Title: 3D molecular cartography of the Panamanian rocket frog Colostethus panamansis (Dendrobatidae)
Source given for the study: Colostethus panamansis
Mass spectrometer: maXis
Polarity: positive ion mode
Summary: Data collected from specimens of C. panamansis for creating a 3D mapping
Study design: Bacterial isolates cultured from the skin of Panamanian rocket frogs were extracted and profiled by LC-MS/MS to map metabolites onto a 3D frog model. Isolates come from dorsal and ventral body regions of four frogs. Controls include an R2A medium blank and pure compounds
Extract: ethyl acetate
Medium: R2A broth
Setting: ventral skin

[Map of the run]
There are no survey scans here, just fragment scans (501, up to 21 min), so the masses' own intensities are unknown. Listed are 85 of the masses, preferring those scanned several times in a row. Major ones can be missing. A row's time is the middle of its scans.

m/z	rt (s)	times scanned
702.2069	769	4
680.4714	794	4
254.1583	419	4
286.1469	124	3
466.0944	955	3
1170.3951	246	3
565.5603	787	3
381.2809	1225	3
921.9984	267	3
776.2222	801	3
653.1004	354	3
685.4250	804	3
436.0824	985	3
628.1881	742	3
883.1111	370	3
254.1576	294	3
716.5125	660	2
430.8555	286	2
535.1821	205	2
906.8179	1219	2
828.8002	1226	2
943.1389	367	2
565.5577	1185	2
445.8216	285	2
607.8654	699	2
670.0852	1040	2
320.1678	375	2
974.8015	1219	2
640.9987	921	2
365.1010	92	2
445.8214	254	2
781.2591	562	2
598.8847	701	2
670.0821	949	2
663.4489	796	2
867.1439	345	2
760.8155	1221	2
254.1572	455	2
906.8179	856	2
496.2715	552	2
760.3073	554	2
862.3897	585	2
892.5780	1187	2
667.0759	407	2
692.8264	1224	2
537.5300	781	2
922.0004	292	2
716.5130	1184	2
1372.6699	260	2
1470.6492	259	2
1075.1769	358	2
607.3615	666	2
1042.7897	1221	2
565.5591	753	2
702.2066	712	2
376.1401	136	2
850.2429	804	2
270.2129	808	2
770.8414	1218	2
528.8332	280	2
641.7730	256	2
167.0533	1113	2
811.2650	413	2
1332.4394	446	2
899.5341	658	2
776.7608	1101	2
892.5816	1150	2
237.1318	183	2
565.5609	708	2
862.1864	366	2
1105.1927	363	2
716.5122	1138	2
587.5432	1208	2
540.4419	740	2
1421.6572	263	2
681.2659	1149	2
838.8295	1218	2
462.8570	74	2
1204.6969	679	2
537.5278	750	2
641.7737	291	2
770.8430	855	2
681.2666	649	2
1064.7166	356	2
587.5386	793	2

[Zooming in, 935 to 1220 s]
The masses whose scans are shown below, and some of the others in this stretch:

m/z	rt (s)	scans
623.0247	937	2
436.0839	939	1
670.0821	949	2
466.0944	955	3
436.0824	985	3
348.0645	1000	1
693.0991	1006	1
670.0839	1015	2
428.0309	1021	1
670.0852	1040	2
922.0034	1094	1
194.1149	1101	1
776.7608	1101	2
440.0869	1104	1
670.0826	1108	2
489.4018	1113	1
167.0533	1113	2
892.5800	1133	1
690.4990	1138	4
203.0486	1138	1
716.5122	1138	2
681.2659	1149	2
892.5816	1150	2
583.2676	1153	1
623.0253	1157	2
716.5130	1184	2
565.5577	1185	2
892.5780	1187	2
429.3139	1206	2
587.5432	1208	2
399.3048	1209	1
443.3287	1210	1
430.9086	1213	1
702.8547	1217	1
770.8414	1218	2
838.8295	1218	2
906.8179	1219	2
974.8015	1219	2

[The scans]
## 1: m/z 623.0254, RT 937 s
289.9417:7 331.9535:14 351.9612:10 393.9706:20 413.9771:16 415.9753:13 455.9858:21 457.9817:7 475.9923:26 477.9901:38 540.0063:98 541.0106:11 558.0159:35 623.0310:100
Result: Likely inorganic or metal-containing ion.

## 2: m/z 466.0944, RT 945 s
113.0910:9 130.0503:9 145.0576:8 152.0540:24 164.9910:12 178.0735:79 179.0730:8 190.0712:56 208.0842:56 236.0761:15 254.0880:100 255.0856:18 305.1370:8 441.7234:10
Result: Ion C14H21N5O11P+, likely [M+H]+ of C14H20N5O11P; structure open. Class: Purine nucleotides.
Candidates for C14H20N5O11P [M+H]+, with the chance of each: O=C(O)C(CCO)Nc1nc2c(ncn2C2OC(COP(=O)(O)O)C(O)C2O)c(=O)[nH]1, p=19%; CC(Nc1nc2c(ncn2C2OC(COP(=O)(O)O)C(O)C2O)c(=O)[nH]1)C(O)C(=O)O (in silico), p=7%; none of these, p=74%
Assigned peaks: 130.0503 = C5H8NO3+; 305.1370 = C12H21N2O7+

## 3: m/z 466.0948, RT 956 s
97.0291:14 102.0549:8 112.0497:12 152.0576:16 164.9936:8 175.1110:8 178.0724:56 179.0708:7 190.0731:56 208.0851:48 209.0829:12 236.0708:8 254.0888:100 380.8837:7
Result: Ion C14H21N5O11P+, likely [M+H]+ of C14H20N5O11P; structure open. Class: Purine nucleotides. This scan alone may not settle the call.
Candidates for C14H20N5O11P [M+H]+, with the chance of each: O=C(O)C(CCO)Nc1nc2c(ncn2C2OC(COP(=O)(O)O)C(O)C2O)c(=O)[nH]1, p=14%; CC(Nc1nc2c(ncn2C2OC(COP(=O)(O)O)C(O)C2O)c(=O)[nH]1)C(O)C(=O)O (in silico), p=5%; none of these, p=81%
Assigned peaks: 97.0291 = C5H5O2+; 102.0549 = C4H8NO2+; 112.0497 = C4H6N3O+

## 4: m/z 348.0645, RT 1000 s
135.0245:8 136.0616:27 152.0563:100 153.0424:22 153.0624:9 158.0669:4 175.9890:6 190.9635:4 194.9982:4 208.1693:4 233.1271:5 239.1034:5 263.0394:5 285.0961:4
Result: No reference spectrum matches. Formula candidates: C15H14N3O5S+ 0.38.

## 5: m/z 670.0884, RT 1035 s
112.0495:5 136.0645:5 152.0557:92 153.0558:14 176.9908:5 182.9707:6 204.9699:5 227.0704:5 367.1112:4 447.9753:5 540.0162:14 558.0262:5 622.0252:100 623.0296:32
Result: Best ion formula, uncertain: C19H26N7O16P2+.

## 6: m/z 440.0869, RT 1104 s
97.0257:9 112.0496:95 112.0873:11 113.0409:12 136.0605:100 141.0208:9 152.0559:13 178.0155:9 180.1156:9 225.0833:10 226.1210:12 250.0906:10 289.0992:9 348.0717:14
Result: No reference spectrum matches. Formula: undetermined.

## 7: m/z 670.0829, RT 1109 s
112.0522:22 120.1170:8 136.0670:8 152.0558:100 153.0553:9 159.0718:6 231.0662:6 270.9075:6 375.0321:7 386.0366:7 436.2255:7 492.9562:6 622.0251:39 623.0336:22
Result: Best ion formula, uncertain: C19H26N7O16P2+. This scan alone may not settle the call.
Candidates for C19H25N7O16P2 [M+H]+, with the chance of each: Nc1nc2c(ncn2C2OC(CO)C(OP(=O)(O)OCC3OC(n4ccc(=O)[nH]c4=O)C(O)C3OP(=O)(O)O)C2O)c(=O)[nH]1, p=17%; Nc1nc2c(ncn2C2OC(COP(=O)(O)OP(=O)(O)OCC3OC(n4ccc(=O)[nH]c4=O)C(O)C3O)C(O)C2O)c(=O)[nH]1, p=4%; Nc1nc2c(ncn2C2OC(COP(=O)(O)O)C(OP(=O)(O)OCC3OC(n4ccc(=O)[nH]c4=O)C(O)C3O)C2O)c(=O)[nH]1, p=3%; none of these, p=76%

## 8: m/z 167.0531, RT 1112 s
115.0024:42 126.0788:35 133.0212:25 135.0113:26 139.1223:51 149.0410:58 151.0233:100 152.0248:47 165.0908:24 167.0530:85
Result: Best ion formula, uncertain: C5H11O6+. This scan alone may not settle the call.

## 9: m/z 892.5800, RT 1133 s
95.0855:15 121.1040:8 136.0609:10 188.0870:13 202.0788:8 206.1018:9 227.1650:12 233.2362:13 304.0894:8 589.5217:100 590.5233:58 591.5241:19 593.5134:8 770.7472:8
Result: Best ion formula, uncertain: C46H87NO13P+. This scan alone may not settle the call.
Assigned peaks: 95.0855 = C7H11+; 206.1018 = C8H16NO5+; 227.1650 = C13H23O3+; 589.5217 = C38H69O4+; 590.5233 = C34H73NO4P+; 593.5134 = C37H69O5+

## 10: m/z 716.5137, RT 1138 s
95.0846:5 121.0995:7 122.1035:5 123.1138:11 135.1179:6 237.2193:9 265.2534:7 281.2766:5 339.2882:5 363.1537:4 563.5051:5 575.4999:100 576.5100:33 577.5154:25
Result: Ion C39H75NO8P+, likely [M+H]+ of C39H74NO8P; structure open. Class: Glycerophospholipids. This scan alone may not settle the call.
Assigned peaks: 95.0846 = C7H11+; 121.0995 = C9H13+; 135.1179 = C10H15+; 237.2193 = C16H29O+; 265.2534 = C18H33O+; 339.2882 = C21H39O3+; 563.5051 = C36H67O4+; 575.4999 = C37H67O4+; 576.5100 = C33H71NO4P+

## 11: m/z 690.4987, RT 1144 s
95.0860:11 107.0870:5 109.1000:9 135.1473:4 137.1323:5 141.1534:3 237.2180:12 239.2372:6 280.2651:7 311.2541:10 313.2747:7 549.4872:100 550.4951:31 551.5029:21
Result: Ion C37H73NO8P+, likely [M+H]+ of C37H72NO8P; structure open. Class: Glycerophospholipids.
Assigned peaks: 95.0860 = C7H11+; 107.0870 = C8H11+; 109.1000 = C8H13+; 137.1323 = C10H17+; 239.2372 = C16H31O+; 280.2651 = C18H34NO+; 313.2747 = C19H37O3+; 549.4872 = C35H65O4+; 550.4951 = C31H69NO4P+; 551.5029 = C35H67O4+

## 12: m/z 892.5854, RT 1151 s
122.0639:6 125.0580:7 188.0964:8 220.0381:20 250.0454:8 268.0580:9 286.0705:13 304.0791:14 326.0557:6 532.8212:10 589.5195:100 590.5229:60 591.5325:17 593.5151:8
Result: Best ion formula, uncertain: C46H87NO13P+. This scan alone may not settle the call.
Assigned peaks: 125.0580 = C7H9O2+; 326.0557 = C17H13NO4P+; 589.5195 = C38H69O4+; 590.5229 = C34H73NO4P+; 593.5151 = C37H69O5+

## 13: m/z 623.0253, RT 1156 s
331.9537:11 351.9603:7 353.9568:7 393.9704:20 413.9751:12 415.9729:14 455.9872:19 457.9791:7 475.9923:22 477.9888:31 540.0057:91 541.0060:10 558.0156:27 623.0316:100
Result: Likely inorganic or metal-containing ion.

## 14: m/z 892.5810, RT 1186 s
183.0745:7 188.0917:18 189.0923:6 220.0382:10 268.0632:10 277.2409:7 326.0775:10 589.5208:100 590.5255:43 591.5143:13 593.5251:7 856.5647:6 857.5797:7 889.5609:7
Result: Best ion formula, uncertain: C46H87NO13P+. This scan alone may not settle the call.
Assigned peaks: 188.0917 = C8H14NO4+; 589.5208 = C38H69O4+; 593.5251 = C34H74O5P+; 856.5647 = C46H83NO11P+

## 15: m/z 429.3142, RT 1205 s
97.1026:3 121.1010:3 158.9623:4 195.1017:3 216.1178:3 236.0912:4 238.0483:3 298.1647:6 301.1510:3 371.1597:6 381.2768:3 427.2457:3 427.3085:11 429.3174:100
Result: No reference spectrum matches. Formula: undetermined. By mass alone: 97.1026 C7H13+.

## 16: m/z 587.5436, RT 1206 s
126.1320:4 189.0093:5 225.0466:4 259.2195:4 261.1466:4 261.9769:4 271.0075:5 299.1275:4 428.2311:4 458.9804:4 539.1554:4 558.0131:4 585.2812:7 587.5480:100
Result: Best ion formula, uncertain: C36H72N2NaO2+. This ion alone may not settle the call.

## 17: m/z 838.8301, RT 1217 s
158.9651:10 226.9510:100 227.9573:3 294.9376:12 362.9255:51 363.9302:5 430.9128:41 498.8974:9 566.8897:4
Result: Reads as salt cluster ion (C9H8O17F12P2Na7+).

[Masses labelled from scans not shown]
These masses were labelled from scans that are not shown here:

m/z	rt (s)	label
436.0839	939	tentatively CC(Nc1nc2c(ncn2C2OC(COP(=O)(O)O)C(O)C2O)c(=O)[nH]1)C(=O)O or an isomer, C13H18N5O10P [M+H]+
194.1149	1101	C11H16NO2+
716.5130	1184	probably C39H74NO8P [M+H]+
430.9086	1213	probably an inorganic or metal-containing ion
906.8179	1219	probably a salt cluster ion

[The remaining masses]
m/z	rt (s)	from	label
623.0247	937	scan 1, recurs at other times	probably an inorganic or metal-containing ion (perhaps background, or a peak's tail)
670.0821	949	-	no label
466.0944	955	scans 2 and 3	probably C14H20N5O11P [M+H]+
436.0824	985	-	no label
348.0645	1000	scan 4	no label
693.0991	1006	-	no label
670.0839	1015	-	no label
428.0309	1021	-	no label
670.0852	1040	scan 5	tentatively C19H26N7O16P2+
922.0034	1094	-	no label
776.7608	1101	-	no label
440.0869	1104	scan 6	no label
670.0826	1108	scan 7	tentatively C19H26N7O16P2+
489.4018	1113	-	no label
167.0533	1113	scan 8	tentatively C5H11O6+
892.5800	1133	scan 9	tentatively C46H87NO13P+
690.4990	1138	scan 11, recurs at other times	probably C37H72NO8P [M+H]+ (perhaps background, or a peak's tail)
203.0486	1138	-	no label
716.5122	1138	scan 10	probably C39H74NO8P [M+H]+
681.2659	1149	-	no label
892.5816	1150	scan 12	tentatively C46H87NO13P+
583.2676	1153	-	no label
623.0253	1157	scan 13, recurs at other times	probably an inorganic or metal-containing ion (perhaps background, or a peak's tail)
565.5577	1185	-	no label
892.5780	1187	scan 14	tentatively C46H87NO13P+
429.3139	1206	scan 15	no label
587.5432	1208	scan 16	tentatively C36H72N2NaO2+
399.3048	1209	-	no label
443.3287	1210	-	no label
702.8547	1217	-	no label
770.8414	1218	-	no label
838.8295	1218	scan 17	probably a salt cluster ion
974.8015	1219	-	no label